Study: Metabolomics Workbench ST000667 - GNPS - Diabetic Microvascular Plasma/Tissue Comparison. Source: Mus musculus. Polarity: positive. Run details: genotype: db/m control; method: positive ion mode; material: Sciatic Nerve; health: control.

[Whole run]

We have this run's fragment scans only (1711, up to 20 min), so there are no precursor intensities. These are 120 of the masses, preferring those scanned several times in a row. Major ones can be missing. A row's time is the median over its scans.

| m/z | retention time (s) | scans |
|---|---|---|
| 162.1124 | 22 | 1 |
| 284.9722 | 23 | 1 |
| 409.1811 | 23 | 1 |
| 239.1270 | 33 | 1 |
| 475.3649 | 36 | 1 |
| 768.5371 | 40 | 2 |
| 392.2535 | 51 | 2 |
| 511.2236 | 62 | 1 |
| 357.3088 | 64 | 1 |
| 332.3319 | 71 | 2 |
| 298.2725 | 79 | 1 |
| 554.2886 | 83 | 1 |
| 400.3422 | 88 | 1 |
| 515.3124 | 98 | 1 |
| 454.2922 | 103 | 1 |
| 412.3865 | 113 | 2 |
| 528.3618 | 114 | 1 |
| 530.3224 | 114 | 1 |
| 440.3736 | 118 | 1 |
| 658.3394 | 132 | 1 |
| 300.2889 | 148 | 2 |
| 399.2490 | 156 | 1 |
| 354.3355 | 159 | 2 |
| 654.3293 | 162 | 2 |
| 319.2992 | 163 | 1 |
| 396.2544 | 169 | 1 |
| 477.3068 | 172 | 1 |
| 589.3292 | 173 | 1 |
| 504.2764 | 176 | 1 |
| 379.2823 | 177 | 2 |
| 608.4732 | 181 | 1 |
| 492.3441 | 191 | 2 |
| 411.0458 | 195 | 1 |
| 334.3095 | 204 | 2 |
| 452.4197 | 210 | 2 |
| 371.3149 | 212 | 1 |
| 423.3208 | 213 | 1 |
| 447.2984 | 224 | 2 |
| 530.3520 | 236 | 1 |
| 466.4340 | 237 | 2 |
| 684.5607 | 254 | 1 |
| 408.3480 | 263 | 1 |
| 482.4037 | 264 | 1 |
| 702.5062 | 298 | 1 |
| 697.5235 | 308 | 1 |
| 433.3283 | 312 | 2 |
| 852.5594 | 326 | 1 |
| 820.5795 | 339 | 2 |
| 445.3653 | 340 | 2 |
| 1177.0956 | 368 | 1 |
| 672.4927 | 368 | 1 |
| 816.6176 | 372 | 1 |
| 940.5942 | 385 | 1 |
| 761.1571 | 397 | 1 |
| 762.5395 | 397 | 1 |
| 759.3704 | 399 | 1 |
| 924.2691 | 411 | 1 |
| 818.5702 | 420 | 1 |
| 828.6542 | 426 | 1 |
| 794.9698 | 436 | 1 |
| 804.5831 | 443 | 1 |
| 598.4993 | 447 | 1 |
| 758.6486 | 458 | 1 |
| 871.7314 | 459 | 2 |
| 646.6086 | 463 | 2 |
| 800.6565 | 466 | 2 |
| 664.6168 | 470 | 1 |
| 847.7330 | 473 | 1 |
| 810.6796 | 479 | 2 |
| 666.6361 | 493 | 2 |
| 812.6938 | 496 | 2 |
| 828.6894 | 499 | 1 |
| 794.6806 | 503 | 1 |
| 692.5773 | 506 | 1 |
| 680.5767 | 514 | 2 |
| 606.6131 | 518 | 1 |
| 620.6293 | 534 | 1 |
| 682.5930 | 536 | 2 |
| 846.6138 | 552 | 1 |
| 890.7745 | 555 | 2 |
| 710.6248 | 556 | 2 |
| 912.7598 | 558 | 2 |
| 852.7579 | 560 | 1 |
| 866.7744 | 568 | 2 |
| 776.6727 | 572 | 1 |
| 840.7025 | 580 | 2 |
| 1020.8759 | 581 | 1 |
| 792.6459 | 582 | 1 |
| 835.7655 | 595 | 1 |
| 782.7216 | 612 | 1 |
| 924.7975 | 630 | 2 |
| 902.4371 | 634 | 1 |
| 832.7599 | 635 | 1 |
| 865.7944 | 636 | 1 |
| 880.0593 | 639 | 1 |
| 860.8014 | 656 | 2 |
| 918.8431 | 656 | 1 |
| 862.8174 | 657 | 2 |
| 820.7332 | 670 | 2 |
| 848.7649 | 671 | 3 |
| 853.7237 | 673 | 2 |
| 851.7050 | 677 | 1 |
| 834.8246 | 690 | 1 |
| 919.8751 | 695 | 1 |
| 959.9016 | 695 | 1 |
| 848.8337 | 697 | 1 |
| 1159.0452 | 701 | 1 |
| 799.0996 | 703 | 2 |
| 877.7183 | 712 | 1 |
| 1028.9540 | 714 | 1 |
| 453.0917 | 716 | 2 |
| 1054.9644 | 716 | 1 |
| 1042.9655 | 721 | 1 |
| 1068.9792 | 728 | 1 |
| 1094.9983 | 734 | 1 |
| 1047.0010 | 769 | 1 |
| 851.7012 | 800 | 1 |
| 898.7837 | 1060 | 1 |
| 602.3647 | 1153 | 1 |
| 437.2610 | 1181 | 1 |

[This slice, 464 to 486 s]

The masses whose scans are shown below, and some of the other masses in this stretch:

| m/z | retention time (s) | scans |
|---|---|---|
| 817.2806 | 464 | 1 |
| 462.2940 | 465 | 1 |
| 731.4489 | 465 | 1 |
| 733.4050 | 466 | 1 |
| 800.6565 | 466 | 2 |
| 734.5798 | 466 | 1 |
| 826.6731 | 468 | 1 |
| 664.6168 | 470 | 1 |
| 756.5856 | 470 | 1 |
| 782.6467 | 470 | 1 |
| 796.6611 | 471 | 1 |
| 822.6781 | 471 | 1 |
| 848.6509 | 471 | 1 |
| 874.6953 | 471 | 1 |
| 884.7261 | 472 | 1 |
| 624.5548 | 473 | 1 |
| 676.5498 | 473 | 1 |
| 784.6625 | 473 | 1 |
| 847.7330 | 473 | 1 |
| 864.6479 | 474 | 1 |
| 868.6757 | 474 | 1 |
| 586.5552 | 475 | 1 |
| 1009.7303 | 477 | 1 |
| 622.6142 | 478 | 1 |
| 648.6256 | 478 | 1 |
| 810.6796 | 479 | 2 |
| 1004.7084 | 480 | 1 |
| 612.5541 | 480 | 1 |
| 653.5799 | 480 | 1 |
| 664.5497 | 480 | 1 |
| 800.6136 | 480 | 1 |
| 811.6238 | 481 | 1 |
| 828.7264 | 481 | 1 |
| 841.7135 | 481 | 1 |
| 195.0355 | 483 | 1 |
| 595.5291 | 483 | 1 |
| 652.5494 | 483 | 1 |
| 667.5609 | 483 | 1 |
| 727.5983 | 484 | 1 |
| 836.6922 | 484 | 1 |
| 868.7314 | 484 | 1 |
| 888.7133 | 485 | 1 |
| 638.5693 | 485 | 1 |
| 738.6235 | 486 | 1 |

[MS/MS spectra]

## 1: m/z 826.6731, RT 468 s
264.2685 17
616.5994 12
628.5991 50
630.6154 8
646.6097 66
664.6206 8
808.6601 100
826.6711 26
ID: Composition C48H92NO9+; not identified further.
Peak formulas, by exact mass: m/z 826.6711 C48H92NO9+ (precursor); m/z 664.6206 C42H82NO4+; m/z 646.6097 C42H80NO3+; m/z 630.6154 C42H80NO2+; m/z 616.5994 C41H78NO2+; m/z 264.2685 C18H34N+

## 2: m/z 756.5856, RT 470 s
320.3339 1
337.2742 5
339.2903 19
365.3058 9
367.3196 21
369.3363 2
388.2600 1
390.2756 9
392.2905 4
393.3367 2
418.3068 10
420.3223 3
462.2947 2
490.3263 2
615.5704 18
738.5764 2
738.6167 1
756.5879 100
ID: Ion C43H83NO7P+, likely [M+H]+ of C43H82NO7P; structure open. Class: Glycerophospholipids.
Peak formulas, by exact mass: m/z 756.5879 C43H83NO7P+ (precursor); m/z 738.5764 C43H81NO6P+ (H2O lost); m/z 615.5704 C41H75O3+; m/z 420.3223 C22H47NO4P+; m/z 418.3068 C22H45NO4P+; m/z 393.3367 C25H45O3+; m/z 392.2905 C20H43NO4P+; m/z 390.2756 C20H41NO4P+; m/z 388.2600 C20H39NO4P+; m/z 369.3363 C23H45O3+; m/z 367.3196 C23H43O3+; m/z 365.3058 C23H41O3+; m/z 339.2903 C21H39O3+; m/z 337.2742 C21H37O3+; m/z 320.3339 C22H42N+

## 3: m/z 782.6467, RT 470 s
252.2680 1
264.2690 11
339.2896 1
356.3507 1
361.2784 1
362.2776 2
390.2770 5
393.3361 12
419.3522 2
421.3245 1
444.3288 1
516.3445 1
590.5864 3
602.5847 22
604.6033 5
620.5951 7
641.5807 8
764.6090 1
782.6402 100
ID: hexosylceramide; HexCer 18:1;O2/22:1; C46H87NO8; [M+H]+. Double-bond positions are not determined.
Peak formulas, by exact mass: m/z 620.5951 C40H78NO3+; m/z 604.6033 C40H78NO2+; m/z 602.5847 C40H76NO2+; m/z 590.5864 C39H76NO2+; m/z 419.3522 C27H47O3+; m/z 393.3361 C25H45O3+; m/z 356.3507 C22H46NO2+; m/z 339.2896 C21H39O3+; m/z 264.2690 C18H34N+; m/z 252.2680 C17H34N+

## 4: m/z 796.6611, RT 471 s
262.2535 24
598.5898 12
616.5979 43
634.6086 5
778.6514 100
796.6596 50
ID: Ion C47H90NO8+, likely [M+H]+ of C47H89NO8; structure open.
Peak formulas, by exact mass: m/z 796.6596 C47H90NO8+ (precursor); m/z 778.6514 C47H88NO7+ (H2O lost); m/z 616.5979 C45H76+•; m/z 262.2535 C18H32N+

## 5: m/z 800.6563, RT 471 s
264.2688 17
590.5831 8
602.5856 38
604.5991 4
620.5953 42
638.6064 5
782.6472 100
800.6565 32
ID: Ion C46H90NO9+, likely [M+H]+ of C46H89NO9; structure open.
Peak formulas, by exact mass: m/z 800.6565 C46H90NO9+ (precursor); m/z 782.6472 C46H88NO8+ (H2O lost); m/z 638.6064 C40H80NO4+; m/z 620.5953 C40H78NO3+; m/z 602.5856 C40H76NO2+; m/z 264.2688 C18H34N+

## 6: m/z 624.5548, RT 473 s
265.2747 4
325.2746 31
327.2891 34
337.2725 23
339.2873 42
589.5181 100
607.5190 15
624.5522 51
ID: Fragments are those of a diacylglycerol. Mass fits DG 35:2, C38H70O5, as [M+NH4]+.
Peak formulas, by exact mass: m/z 624.5522 C38H74NO5+ (precursor); m/z 589.5181 C38H69O4+ (H2O + NH3 lost); m/z 337.2725 C21H37O3+; m/z 327.2891 C20H39O3+; m/z 325.2746 C20H37O3+

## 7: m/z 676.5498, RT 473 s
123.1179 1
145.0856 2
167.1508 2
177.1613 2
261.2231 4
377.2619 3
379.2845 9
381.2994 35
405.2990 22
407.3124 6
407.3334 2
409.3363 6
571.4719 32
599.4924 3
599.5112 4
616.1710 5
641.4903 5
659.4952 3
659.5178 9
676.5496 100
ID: Ion C41H74NO6+, likely [M+NH4]+ of C41H70O6; structure open. Class: Glycerolipids.
Peak formulas, by exact mass: m/z 676.5496 C41H74NO6+ (precursor); m/z 571.4719 C37H63O4+; m/z 405.2990 C25H41O4+; m/z 381.2994 C23H41O4+; m/z 379.2845 C23H39O4+; m/z 261.2231 C18H29O+; m/z 145.0856 C7H13O3+; m/z 123.1179 C9H15+

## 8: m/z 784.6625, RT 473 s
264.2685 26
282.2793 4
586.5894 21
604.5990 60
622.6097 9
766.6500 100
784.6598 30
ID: Composition C46H90NO8+; not identified further. Class: Sphingolipids.
Peak formulas, by exact mass: m/z 784.6598 C46H90NO8+ (precursor); m/z 604.5990 C44H76+•; m/z 586.5894 C40H76NO+; m/z 282.2793 C18H36NO+; m/z 264.2685 C18H34N+

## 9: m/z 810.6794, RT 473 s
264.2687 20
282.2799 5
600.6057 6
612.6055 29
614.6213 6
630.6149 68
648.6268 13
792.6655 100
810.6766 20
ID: Composition C48H92NO8+; not identified further. Class: Sphingolipids.
Peak formulas, by exact mass: m/z 810.6766 C48H92NO8+ (precursor); m/z 648.6268 C42H82NO3+; m/z 630.6149 C42H80NO2+; m/z 614.6213 C42H80NO+; m/z 600.6057 C41H78NO+; m/z 282.2799 C18H36NO+; m/z 264.2687 C18H34N+

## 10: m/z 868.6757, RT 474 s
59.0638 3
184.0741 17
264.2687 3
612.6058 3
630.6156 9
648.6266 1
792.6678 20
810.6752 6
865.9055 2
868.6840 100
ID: phosphatidylcholine; PC 42:3; C50H94NO8P; [M+H]+.
Peak formulas, by exact mass: m/z 868.6840 C50H95NO8P+ (precursor); m/z 810.6752 C48H93NO6P+ (C2H2O2 lost); m/z 264.2687 C18H34N+; m/z 184.0741 C5H15NO4P+

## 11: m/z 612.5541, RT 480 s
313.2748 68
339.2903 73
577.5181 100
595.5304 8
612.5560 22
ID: The fragments point to diacylglycerol: DG 16:0_18:1, C37H70O5, [M+NH4]+. Double-bond positions are not determined.
Peak formulas, by exact mass: m/z 612.5560 C37H74NO5+ (precursor); m/z 595.5304 C37H71O5+ (NH3 lost); m/z 577.5181 C37H69O4+ (H2O + NH3 lost); m/z 339.2903 C21H39O3+; m/z 313.2748 C19H37O3+

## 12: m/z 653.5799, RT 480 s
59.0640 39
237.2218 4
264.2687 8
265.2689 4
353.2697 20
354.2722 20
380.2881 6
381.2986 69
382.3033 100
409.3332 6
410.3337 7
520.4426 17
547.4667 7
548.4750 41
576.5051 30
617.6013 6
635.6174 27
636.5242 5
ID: Composition C39H77N2O5+; not identified further. This ion alone may not settle the call.

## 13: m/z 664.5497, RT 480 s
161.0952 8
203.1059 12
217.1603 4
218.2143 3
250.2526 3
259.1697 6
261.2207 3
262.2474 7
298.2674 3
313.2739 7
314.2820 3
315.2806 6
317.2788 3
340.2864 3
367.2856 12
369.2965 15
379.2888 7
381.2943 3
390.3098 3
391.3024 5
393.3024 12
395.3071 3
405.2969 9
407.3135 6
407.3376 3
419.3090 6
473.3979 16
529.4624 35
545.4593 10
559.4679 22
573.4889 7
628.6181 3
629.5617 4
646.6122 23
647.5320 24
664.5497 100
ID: Best ion formula, uncertain: C40H74NO6+.
Peak formulas, by exact mass: m/z 664.5497 C40H74NO6+ (precursor); m/z 573.4889 C37H65O4+ (C3H9NO2 lost); m/z 545.4593 C35H61O4+; m/z 529.4624 C35H61O3+; m/z 473.3979 C31H53O3+; m/z 407.3376 C22H47O6+; m/z 407.3135 C25H43O4+; m/z 393.3024 C24H41O4+; m/z 367.2856 C22H39O4+; m/z 340.2864 C20H38NO3+; m/z 313.2739 C19H37O3+; m/z 261.2207 C18H29O+; m/z 259.1697 C17H23O2+; m/z 250.2526 C17H32N+; m/z 217.1603 C15H21O+; m/z 203.1059 C13H15O2+; m/z 161.0952 C11H13O+

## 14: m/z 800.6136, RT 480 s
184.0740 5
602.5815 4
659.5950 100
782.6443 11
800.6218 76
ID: Level 3: PE 40:2 | C45H86NO8P | [M+H]+. Only the total of carbons and double bonds is known.
Peak formulas, by exact mass: m/z 800.6218 C45H87NO8P+ (precursor); m/z 659.5950 C43H79O4+

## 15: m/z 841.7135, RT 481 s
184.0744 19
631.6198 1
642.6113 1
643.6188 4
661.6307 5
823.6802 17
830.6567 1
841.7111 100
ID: sphingomyelin; SM 44:2;O2; C49H97N2O6P; [M+H]+.
Peak formulas, by exact mass: m/z 841.7111 C49H98N2O6P+ (precursor); m/z 823.6802 C49H94NO6P+•; m/z 184.0744 C5H15NO4P+

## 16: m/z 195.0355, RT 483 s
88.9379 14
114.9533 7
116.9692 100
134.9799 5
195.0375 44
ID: Likely inorganic or metal-containing ion.

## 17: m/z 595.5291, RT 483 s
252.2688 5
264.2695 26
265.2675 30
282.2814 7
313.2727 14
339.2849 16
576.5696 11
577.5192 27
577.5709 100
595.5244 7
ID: Elutes with scan 11, and together they fit one molecule, C37H70O5, as [M+NH4]+ there and [M+H]+ here. So this ion is probably C37H71O5+.

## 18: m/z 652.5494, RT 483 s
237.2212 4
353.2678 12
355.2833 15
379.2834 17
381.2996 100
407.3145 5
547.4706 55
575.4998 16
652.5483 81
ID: Lipid: TG 36:2 (C39H70O6, [M+NH4]+). Sum composition; the individual chains are not resolved.
Peak formulas, by exact mass: m/z 652.5483 C39H74NO6+ (precursor); m/z 547.4706 C35H63O4+; m/z 407.3145 C25H43O4+; m/z 381.2996 C23H41O4+; m/z 379.2834 C23H39O4+; m/z 355.2833 C21H39O4+; m/z 353.2678 C21H37O4+; m/z 237.2212 C16H29O+

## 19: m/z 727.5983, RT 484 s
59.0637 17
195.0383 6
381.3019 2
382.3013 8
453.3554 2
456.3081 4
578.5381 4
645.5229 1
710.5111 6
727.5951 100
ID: Best ion formula, uncertain: C45H79N2O5+. This ion alone may not settle the call.

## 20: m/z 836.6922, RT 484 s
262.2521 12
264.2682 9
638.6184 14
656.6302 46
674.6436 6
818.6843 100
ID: Ion C50H94NO8+, likely [M+H]+ of C50H93NO8; structure open. Class: Sphingolipids.
Peak formulas, by exact mass: m/z 818.6843 C50H92NO7+ (H2O lost); m/z 674.6436 C44H84NO3+; m/z 264.2682 C18H34N+; m/z 262.2521 C18H32N+

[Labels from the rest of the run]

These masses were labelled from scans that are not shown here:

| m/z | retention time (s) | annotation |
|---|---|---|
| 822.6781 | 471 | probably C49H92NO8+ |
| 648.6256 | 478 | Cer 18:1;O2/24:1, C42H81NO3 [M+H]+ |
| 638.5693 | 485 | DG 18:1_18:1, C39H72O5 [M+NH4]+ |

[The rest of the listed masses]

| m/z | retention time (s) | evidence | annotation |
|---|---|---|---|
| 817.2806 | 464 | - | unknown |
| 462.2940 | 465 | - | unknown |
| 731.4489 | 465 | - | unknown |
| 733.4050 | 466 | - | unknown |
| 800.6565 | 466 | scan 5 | probably C46H89NO9 [M+H]+ |
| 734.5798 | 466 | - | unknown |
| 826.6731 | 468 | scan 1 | C48H92NO9+ |
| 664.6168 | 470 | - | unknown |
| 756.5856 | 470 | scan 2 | probably C43H82NO7P [M+H]+ |
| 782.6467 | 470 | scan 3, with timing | HexCer 18:1;O2/22:1, C46H87NO8 [M+H]+, though it may just be [M+H-H2O]+ of the molecule that gives 800.6565 (C46H89NO9) |
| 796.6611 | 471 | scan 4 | probably C47H89NO8 [M+H]+ |
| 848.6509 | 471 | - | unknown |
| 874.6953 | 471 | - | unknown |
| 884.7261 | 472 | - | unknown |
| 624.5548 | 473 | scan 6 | DG 35:2, C38H70O5 [M+NH4]+ |
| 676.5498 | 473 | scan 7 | probably C41H70O6 [M+NH4]+ |
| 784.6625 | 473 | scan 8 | C46H90NO8+ |
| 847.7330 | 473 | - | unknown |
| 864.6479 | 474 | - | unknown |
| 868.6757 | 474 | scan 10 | PC 42:3, C50H94NO8P [M+H]+ |
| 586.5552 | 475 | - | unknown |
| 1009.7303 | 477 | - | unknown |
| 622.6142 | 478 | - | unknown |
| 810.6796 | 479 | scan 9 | C48H92NO8+ |
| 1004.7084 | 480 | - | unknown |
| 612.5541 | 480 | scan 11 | DG 16:0_18:1, C37H70O5 [M+NH4]+ |
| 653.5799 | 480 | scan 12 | probably C39H77N2O5+ |
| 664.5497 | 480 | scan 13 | tentatively C40H74NO6+ |
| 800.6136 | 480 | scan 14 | PE 40:2, C45H86NO8P [M+H]+ |
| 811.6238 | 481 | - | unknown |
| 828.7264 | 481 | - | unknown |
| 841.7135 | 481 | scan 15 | SM 44:2;O2, C49H97N2O6P [M+H]+ |
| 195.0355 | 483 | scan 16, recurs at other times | probably an inorganic or metal-containing ion (perhaps background, or a peak's tail) |
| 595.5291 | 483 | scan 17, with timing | probably [M+H]+ of the molecule that gives 612.5541 (DG 16:0_18:1) |
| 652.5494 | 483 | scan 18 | TG 36:2, C39H70O6 [M+NH4]+ |
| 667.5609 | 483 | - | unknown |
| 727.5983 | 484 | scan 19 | tentatively C45H79N2O5+ |
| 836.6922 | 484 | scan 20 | probably C50H93NO8 [M+H]+ |
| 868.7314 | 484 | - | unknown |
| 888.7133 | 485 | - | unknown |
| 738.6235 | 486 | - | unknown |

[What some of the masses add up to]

- At 480 s, 2 masses probably come from one molecule, DG 16:0_18:1 (C37H70O5): 612.5541 [M+NH4]+ and 595.5291 [M+H]+.